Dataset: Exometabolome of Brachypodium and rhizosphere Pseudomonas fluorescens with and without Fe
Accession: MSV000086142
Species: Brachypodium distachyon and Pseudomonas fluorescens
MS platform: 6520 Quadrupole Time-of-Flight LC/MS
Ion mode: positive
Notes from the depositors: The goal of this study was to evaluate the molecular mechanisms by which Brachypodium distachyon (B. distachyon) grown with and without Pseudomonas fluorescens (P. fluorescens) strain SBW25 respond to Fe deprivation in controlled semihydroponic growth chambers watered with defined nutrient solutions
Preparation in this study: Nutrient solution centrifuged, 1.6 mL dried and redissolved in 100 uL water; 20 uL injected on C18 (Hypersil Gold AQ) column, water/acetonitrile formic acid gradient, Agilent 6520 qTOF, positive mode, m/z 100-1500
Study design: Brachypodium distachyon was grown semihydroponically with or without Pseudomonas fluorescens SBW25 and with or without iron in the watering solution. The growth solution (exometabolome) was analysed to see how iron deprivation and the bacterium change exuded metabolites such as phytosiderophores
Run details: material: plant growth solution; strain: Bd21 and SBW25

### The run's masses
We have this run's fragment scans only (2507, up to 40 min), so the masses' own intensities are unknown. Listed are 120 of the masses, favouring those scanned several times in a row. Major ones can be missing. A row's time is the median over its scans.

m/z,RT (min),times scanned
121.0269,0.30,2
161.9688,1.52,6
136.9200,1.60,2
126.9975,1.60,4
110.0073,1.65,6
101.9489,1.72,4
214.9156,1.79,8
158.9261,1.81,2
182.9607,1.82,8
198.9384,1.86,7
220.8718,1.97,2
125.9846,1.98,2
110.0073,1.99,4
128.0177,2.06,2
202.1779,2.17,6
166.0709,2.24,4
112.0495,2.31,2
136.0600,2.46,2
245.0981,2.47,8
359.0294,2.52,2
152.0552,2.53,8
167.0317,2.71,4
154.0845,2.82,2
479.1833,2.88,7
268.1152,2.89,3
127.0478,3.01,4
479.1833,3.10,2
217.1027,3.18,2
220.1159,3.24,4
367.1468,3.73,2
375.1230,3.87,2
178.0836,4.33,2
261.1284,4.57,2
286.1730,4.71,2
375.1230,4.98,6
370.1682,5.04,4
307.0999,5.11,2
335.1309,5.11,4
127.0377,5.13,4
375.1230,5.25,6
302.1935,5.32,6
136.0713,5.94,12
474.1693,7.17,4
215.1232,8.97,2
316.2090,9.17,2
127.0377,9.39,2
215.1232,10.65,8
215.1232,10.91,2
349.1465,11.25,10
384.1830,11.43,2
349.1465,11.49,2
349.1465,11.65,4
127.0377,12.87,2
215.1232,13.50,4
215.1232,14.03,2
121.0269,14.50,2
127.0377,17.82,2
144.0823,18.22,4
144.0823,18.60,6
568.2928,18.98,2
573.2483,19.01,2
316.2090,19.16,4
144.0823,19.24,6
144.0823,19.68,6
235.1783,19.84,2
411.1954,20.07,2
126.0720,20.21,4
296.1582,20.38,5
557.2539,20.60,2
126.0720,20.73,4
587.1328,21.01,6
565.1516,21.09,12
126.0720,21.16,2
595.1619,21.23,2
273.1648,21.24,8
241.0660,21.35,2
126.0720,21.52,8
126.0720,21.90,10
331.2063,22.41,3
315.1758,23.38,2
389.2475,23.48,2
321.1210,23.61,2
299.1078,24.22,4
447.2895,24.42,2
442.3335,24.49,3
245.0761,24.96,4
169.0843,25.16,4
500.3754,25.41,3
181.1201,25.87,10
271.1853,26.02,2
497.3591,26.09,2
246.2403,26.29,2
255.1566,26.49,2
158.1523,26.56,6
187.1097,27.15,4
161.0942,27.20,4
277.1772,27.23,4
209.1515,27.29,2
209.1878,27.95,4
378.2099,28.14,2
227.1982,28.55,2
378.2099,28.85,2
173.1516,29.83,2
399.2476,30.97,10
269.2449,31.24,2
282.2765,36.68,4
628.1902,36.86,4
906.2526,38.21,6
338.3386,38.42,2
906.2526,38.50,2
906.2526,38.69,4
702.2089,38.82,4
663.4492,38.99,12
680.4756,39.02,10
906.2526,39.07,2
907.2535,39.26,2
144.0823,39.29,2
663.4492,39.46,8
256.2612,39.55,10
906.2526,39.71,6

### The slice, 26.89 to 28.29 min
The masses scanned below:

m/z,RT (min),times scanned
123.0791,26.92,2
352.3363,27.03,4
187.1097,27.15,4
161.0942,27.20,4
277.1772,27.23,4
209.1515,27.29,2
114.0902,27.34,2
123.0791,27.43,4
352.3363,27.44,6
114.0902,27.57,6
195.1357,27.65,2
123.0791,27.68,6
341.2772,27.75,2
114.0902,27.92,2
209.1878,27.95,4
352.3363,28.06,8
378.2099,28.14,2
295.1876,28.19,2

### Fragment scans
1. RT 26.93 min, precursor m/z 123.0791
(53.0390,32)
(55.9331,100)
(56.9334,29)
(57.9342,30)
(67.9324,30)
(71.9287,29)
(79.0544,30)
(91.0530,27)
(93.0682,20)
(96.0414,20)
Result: Ion C8H11O+, likely [M+H]+ of C8H10O; structure open. Some main peaks are unassigned, so the spectrum may be mixed.

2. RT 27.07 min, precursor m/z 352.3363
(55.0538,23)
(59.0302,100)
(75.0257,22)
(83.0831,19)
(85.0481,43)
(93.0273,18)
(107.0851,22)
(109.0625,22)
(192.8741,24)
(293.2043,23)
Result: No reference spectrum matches. No confident formula. By mass alone: 107.0851 C8H11+, 55.0538 C4H7+.

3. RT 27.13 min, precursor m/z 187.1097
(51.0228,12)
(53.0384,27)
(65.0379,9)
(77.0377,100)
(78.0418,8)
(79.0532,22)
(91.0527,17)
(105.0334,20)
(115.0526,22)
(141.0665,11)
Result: Best ion formula, uncertain: C13H15O+.
Structure candidates for C13H14O [M+H]+, most likely first: cyclohexen-1-yl(phenyl)methanone, O=C(C1=CCCCC1)c1ccccc1 (11%) | (2-methylcyclopenten-1-yl)-phenylmethanone, CC1=C(C(=O)c2ccccc2)CCC1 (3%) | other (86%)
Fragment ions: m/z 115.0526 C9H7+ | m/z 105.0334 C7H5O+ | m/z 91.0527 C7H7+ | m/z 79.0532 C6H7+ | m/z 77.0377 C6H5+ | m/z 65.0379 C5H5+ | m/z 53.0384 C4H5+ | m/z 51.0228 C4H3+

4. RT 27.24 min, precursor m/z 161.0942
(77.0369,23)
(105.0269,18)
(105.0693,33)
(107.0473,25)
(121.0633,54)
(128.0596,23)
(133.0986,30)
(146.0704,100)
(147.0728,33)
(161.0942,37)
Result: Best ion formula, uncertain: C11H13O+.
Fragment ions: m/z 161.0942 C11H13O+ precursor | m/z 146.0704 C10H10O+• | m/z 121.0633 C8H9O+ | m/z 107.0473 C7H7O+ | m/z 105.0693 C8H9+ | m/z 77.0369 C6H5+

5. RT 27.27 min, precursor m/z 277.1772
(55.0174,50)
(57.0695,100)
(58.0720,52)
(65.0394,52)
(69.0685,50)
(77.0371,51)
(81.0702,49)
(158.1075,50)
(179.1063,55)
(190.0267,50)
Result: Ion C17H25O3+, likely [M+H]+ of C17H24O3; structure open.
Structure candidates for C17H24O3 [M+H]+, most likely first: Panaquinquecol 7, CCCCCCCC1OC1CC#CC#CC(=O)CCO (13%) | heptadeca-1,9-dien-4,6-diyne-3,8,11-triol, C=CC(O)C#CC#CC(O)C=CC(O)CCCCCC (5%) | 9,10-dihydroxyheptadec-1-en-4,6-diyn-3-one, C=CC(=O)C#CC#CCC(O)C(O)CCCCCCC (4%) | other (78%)
Fragment ions: m/z 179.1063 C11H15O2+ | m/z 158.1075 C12H14+• | m/z 81.0702 C6H9+ | m/z 77.0371 C6H5+ | m/z 69.0685 C5H9+ | m/z 57.0695 C4H9+ | m/z 55.0174 C3H3O+

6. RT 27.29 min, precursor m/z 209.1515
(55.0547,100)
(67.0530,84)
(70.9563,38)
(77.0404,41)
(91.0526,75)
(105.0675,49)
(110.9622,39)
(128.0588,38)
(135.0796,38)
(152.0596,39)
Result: Ion C13H21O2+, likely [M+H]+ of C13H20O2; structure open. Some main peaks are unassigned, so the spectrum may be mixed.

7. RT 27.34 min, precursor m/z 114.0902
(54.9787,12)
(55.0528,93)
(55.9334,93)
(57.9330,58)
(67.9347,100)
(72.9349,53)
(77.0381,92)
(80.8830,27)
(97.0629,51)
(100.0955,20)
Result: Best ion formula, uncertain: C6H12NO+. Some main peaks are unassigned, so the spectrum may be mixed.

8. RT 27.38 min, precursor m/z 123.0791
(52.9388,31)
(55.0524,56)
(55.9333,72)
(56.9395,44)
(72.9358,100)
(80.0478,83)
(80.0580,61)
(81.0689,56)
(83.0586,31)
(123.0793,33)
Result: Ion formula C8H11O+; adduct and structure open. A better scan would help confirm this. Some main peaks are unassigned, so the spectrum may be mixed.

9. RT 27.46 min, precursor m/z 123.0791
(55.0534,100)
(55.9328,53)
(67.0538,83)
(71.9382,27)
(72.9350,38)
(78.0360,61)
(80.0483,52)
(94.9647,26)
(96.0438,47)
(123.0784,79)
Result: Best ion formula, uncertain: C8H11O+. Some main peaks are unassigned, so the spectrum may be mixed.

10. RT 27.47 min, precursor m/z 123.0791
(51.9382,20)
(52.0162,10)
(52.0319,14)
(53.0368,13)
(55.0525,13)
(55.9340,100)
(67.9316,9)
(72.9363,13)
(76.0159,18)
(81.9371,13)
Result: Ion formula C8H11O+; adduct and structure open. A better scan would help confirm this. Some main peaks are unassigned, so the spectrum may be mixed.

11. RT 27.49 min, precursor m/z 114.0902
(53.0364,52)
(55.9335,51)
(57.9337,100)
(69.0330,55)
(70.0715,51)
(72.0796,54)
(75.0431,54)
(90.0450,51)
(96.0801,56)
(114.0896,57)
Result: Ion C6H12NO+, likely [M+H]+ of C6H11NO; structure open. Some main peaks are unassigned, so the spectrum may be mixed.

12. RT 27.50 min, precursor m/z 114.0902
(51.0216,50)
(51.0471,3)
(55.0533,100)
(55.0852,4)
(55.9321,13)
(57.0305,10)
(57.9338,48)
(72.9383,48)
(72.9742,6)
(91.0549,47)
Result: Best ion formula, uncertain: C6H12NO+. Some main peaks are unassigned, so the spectrum may be mixed.

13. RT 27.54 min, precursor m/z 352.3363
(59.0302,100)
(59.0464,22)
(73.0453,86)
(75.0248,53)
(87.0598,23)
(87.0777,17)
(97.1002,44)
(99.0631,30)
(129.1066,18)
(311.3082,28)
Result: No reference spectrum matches. No confident formula. By mass alone: 97.1002 C7H13+.

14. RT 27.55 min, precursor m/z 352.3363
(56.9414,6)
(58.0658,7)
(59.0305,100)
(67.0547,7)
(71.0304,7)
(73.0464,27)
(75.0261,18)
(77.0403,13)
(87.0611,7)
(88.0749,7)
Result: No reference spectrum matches. No confident formula. By mass alone: 88.0749 C4H10NO+, 67.0547 C5H7+.

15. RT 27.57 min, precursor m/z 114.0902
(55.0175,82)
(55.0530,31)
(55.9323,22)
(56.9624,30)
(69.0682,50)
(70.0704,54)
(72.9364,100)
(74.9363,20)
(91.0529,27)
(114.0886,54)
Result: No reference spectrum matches. No confident formula. Neutral losses: CH3NO to 69.0682, C3H9N to 55.0175. By mass alone: 55.0530 C4H7+, 55.0175 C3H3O+.

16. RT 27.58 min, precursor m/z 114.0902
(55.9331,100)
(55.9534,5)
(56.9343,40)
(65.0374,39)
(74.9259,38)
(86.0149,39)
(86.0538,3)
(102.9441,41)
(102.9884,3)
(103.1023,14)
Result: Best ion formula, uncertain: C6H12NO+. Some main peaks are unassigned, so the spectrum may be mixed.

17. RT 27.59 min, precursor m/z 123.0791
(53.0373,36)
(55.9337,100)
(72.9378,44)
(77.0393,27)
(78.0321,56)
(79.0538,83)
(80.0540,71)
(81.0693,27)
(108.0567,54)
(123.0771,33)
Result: Best ion formula, uncertain: C8H11O+. A better scan would help confirm this. Some main peaks are unassigned, so the spectrum may be mixed.

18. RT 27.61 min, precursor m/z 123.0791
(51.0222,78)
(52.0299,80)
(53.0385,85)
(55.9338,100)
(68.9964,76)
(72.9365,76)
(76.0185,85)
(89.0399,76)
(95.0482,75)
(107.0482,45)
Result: Ion C8H11O+, likely [M+H]+ of C8H10O; structure open.

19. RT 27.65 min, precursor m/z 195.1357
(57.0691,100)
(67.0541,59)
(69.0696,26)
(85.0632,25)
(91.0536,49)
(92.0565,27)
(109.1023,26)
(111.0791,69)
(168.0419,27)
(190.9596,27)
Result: Best ion formula, uncertain: C12H19O2+.
Fragment ions: m/z 111.0791 C7H11O+ | m/z 91.0536 C7H7+ | m/z 85.0632 C5H9O+ | m/z 69.0696 C5H9+ | m/z 67.0541 C5H7+ | m/z 57.0691 C4H9+

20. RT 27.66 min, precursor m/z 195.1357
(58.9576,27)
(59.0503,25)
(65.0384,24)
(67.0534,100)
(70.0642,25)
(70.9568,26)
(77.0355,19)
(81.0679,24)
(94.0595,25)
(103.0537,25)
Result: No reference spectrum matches. No confident formula. By mass alone: 67.0534 C5H7+.

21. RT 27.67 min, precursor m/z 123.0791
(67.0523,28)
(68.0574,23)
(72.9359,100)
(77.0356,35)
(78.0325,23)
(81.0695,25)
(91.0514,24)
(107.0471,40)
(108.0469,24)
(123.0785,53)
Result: Best ion formula, uncertain: C8H11O+. Some main peaks are unassigned, so the spectrum may be mixed.

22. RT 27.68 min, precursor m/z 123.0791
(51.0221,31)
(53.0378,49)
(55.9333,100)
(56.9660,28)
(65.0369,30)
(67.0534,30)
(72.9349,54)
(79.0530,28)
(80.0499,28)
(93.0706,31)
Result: Best ion formula, uncertain: C8H11O+. Some main peaks are unassigned, so the spectrum may be mixed.

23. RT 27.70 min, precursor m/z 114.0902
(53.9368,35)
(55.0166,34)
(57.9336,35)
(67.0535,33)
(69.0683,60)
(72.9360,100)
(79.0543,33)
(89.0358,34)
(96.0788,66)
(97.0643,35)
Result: Ion formula C6H12NO+; adduct and structure open. A better scan would help confirm this.

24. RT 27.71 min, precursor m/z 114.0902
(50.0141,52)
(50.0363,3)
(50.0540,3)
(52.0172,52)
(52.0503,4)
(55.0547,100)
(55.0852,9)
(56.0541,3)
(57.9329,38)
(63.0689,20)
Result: Ion C6H12NO+, likely [M+H]+ of C6H11NO; structure open.
Fragment ions: m/z 55.0547 C4H7+ | m/z 52.0172 C3H2N+ | m/z 50.0141 C4H2+•

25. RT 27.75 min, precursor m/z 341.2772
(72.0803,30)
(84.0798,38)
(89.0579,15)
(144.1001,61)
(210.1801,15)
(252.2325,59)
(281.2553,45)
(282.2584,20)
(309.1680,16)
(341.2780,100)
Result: Best ion formula, uncertain: C19H37N2O3+.
Structure candidates for C19H36N2O3 [M+H]+, most likely first: 16-(ethylcarbamoylamino)hexadec-11-enoic acid, CCNC(=O)NCCCCC=CCCCCCCCCCC(=O)O (14%) | other (86%)
Fragment ions: m/z 341.2780 C19H37N2O3+ precursor | m/z 281.2553 C17H33N2O+ | m/z 144.1001 C7H14NO2+ | m/z 84.0798 C5H10N+ | m/z 72.0803 C4H10N+

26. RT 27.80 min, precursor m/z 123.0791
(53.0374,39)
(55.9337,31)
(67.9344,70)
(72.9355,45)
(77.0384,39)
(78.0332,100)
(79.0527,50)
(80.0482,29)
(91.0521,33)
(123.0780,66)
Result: Best ion formula, uncertain: C8H11O+. Some main peaks are unassigned, so the spectrum may be mixed.

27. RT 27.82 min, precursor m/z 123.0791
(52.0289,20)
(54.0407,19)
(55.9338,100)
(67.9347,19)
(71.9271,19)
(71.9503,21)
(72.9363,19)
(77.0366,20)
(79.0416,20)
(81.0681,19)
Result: Best ion formula, uncertain: C8H11O+. A better scan would help confirm this. Some main peaks are unassigned, so the spectrum may be mixed.

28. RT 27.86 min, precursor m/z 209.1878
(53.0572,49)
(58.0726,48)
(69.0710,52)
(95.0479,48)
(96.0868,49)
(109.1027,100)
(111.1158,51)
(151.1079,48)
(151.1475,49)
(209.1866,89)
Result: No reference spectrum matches. No confident formula. By mass alone: 151.1475 C11H19+, 111.1158 C8H15+.

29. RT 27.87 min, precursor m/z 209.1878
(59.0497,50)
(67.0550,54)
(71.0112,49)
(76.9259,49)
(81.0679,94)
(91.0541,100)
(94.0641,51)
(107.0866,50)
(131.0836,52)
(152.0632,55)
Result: Ion C14H25O+, likely [M+H]+ of C14H24O; structure open. Some main peaks are unassigned, so the spectrum may be mixed.

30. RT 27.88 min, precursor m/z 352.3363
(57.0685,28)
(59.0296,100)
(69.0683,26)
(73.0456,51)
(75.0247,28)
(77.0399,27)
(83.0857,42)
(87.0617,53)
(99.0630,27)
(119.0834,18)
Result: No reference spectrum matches. No confident formula. By mass alone: 83.0857 C6H11+, 69.0683 C5H9+, 57.0685 C4H9+.

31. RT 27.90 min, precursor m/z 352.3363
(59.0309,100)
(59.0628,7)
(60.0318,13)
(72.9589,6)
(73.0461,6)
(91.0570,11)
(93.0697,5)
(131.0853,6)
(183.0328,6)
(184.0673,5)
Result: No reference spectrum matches. No confident formula. By mass alone: 131.0853 C10H11+, 93.0697 C7H9+.

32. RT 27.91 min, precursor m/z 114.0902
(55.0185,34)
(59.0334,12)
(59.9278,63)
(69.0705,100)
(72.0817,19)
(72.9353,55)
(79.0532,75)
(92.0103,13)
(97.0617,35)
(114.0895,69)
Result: Ion formula C6H12NO+; adduct and structure open. A better scan would help confirm this.

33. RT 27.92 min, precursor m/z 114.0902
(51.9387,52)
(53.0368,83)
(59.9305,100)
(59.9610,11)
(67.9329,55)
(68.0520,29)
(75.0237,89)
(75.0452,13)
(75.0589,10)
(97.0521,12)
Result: Ion formula C6H12NO+; adduct and structure open. Some main peaks are unassigned, so the spectrum may be mixed.

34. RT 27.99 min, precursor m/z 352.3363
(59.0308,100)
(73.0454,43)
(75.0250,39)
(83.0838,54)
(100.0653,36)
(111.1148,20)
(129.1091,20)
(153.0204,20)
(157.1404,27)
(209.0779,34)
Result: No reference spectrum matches. No confident formula. By mass alone: 111.1148 C8H15+, 83.0838 C6H11+.

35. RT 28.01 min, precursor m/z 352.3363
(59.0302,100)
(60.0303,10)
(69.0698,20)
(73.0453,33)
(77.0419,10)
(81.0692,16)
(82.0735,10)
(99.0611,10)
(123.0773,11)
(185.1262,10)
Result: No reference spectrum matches. No confident formula. By mass alone: 81.0692 C6H9+, 69.0698 C5H9+.

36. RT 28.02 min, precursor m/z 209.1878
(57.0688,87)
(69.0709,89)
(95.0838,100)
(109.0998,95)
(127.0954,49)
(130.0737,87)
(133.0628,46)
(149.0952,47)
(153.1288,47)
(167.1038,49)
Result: Ion formula C14H25O+; adduct and structure open. Some main peaks are unassigned, so the spectrum may be mixed.

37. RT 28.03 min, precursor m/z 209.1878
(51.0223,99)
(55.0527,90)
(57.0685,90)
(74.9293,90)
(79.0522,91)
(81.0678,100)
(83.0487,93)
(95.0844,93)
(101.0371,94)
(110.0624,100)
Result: Ion C14H25O+, likely [M+H]+ of C14H24O; structure open.

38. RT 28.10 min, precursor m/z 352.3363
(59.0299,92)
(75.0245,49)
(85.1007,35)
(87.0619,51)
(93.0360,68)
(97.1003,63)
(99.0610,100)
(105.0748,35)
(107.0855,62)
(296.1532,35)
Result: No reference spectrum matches. No confident formula. By mass alone: 107.0855 C8H11+, 97.1003 C7H13+, 85.1007 C6H13+.

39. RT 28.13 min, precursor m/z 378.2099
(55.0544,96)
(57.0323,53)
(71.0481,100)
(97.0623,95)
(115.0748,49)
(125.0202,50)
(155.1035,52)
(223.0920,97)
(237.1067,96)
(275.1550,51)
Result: Ion formula C17H32NO8+; adduct and structure open. A better scan would help confirm this. Some main peaks are unassigned, so the spectrum may be mixed.

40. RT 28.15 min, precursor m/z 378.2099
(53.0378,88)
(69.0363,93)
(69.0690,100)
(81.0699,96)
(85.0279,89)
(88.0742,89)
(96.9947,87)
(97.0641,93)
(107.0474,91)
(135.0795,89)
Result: Ion formula C17H32NO8+; adduct and structure open.
Fragment ions: m/z 135.0795 C9H11O+ | m/z 107.0474 C7H7O+ | m/z 97.0641 C6H9O+ | m/z 85.0279 C4H5O2+ | m/z 81.0699 C6H9+ | m/z 69.0690 C5H9+ | m/z 53.0378 C4H5+

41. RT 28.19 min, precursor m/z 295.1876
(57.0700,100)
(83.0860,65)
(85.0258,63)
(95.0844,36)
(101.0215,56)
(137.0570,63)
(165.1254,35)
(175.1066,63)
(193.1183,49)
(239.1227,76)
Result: Best ion formula, uncertain: C17H27O4+.

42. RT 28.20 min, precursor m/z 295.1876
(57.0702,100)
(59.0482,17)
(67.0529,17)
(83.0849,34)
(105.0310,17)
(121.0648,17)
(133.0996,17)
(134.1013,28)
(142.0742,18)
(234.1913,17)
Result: Ion C17H27O4+, likely [M+H]+ of C17H26O4; structure open.
Structure candidates for C17H26O4 [M+H]+, most likely first: Embelin, CCCCCCCCCCCC1=C(O)C(=O)C=C(O)C1=O (19%) | other (81%)
Fragment ions: m/z 133.0996 C10H13+ | m/z 121.0648 C8H9O+ | m/z 83.0849 C6H11+ | m/z 67.0529 C5H7+ | m/z 59.0482 C3H7O+ | m/z 57.0702 C4H9+

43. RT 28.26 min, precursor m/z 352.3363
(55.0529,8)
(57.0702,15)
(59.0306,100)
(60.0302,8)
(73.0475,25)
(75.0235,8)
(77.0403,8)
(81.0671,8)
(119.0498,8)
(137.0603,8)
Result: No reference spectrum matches. No confident formula. By mass alone: 57.0702 C4H9+, 55.0529 C4H7+.

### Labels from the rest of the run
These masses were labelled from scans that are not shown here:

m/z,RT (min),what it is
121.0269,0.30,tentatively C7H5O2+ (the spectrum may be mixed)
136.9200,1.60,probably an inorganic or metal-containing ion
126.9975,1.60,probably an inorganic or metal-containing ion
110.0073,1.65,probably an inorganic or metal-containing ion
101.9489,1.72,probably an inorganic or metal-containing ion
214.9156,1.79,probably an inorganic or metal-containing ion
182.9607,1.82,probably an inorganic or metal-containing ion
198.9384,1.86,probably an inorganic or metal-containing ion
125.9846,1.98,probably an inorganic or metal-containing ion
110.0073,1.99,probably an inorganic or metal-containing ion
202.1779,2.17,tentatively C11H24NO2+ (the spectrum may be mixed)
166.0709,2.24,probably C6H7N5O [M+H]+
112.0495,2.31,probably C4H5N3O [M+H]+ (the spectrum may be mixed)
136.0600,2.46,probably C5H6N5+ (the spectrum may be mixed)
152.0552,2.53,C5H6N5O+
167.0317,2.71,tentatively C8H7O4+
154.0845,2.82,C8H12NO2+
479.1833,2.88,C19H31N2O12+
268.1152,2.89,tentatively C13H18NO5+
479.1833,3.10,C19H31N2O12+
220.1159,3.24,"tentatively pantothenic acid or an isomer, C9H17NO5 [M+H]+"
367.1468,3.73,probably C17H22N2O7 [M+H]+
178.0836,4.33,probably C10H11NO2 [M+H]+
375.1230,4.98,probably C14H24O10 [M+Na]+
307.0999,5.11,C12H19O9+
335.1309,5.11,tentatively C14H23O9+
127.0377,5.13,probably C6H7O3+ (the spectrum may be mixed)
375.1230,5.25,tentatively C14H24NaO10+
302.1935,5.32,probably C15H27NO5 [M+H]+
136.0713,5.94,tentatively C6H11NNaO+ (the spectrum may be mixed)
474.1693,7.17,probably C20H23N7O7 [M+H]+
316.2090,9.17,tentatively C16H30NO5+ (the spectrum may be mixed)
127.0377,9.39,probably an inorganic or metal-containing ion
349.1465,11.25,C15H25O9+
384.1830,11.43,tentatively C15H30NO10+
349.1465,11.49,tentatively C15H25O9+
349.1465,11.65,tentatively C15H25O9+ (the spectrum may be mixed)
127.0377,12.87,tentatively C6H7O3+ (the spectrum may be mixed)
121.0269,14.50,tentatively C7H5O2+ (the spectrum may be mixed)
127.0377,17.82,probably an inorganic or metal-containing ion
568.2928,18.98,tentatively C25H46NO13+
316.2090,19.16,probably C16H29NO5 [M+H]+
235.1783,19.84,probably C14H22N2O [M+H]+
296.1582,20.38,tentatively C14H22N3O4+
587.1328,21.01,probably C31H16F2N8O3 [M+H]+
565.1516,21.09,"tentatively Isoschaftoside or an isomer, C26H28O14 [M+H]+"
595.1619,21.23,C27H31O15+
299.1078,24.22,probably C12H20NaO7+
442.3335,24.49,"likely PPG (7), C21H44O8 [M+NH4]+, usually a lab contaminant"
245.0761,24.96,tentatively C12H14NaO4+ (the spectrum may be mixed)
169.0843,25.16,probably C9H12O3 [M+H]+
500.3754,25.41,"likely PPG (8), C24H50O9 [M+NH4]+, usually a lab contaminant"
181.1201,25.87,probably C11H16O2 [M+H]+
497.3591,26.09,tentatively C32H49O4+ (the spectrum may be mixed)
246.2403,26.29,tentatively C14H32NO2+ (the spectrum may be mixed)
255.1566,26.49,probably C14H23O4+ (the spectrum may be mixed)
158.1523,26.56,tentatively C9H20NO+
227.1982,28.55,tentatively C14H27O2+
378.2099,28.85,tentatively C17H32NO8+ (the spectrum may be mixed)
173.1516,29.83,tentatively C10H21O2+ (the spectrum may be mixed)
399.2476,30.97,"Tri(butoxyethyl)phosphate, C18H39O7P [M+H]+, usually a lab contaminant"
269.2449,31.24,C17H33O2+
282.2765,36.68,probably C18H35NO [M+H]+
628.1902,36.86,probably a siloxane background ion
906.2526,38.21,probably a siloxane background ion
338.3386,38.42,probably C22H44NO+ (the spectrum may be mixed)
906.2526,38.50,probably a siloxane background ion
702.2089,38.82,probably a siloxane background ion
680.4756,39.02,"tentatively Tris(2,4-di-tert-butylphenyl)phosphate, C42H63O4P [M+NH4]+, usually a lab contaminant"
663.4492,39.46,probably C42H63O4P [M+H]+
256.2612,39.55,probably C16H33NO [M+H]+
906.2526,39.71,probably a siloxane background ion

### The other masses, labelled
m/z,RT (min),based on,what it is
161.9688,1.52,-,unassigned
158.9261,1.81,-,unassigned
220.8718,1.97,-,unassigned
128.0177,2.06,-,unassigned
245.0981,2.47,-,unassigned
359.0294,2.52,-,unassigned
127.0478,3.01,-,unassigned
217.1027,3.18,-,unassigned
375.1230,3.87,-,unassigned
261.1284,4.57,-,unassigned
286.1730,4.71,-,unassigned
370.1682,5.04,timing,probably [M+NH4]+ of the molecule that gives 375.1230 (C14H24O10)
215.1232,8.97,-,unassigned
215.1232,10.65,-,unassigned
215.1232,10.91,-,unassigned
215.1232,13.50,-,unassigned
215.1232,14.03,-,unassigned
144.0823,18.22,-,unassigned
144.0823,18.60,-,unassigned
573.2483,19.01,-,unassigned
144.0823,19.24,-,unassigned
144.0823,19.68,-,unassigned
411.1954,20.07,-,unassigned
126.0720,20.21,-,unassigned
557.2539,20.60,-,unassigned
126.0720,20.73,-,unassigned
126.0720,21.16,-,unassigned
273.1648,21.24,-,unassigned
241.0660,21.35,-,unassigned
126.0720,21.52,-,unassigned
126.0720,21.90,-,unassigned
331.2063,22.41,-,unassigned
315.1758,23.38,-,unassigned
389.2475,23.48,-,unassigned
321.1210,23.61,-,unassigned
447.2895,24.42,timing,"probably [M+Na]+ of the molecule that gives 442.3335 (likely PPG (7)), usually a lab contaminant"
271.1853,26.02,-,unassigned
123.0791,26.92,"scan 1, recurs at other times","probably C8H10O [M+H]+ (the spectrum may be mixed) (perhaps background, or a peak's tail)"
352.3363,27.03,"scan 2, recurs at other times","unassigned (perhaps background, or a peak's tail)"
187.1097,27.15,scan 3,tentatively C13H15O+
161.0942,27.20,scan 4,tentatively C11H13O+
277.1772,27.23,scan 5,probably C17H24O3 [M+H]+
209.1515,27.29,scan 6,probably C13H20O2 [M+H]+ (the spectrum may be mixed)
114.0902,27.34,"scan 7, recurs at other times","tentatively C6H12NO+ (the spectrum may be mixed) (perhaps background, or a peak's tail)"
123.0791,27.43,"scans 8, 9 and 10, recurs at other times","probably C8H11O+ (the spectrum may be mixed) (perhaps background, or a peak's tail)"
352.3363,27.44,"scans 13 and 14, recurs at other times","unassigned (perhaps background, or a peak's tail)"
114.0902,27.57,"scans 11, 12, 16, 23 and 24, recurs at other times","probably C6H11NO [M+H]+ (the spectrum may be mixed) (perhaps background, or a peak's tail)"
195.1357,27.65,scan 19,tentatively C12H19O2+
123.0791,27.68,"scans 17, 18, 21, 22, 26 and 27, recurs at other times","probably C8H10O [M+H]+ (perhaps background, or a peak's tail)"
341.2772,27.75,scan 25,tentatively C19H37N2O3+
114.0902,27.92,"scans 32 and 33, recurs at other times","probably C6H12NO+ (perhaps background, or a peak's tail)"
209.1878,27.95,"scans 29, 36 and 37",probably C14H24O [M+H]+ (the spectrum may be mixed)
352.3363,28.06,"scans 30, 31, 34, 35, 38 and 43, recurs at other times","unassigned (perhaps background, or a peak's tail)"
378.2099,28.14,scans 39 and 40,probably C17H32NO8+ (the spectrum may be mixed)
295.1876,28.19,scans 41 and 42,probably C17H26O4 [M+H]+
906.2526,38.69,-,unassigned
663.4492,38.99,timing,"probably [M+H]+ of the molecule that gives 680.4756 (tentatively Tris(2,4-di-tert-butylphenyl)phosphate), usually a lab contaminant"
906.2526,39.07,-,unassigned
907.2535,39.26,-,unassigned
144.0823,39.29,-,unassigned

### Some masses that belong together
- At 4.98 min, 2 masses probably come from one molecule, C14H24O10: 375.1230 [M+Na]+ and 370.1682 [M+NH4]+.
- At 24.49 min, 2 masses probably come from one molecule, likely PPG (7) (C21H44O8), usually a lab contaminant: 442.3335 [M+NH4]+ and 447.2895 [M+Na]+.
- At 39.02 min, 2 masses probably come from one molecule, tentatively Tris(2,4-di-tert-butylphenyl)phosphate (C42H63O4P), usually a lab contaminant: 680.4756 [M+NH4]+ and 663.4492 [M+H]+.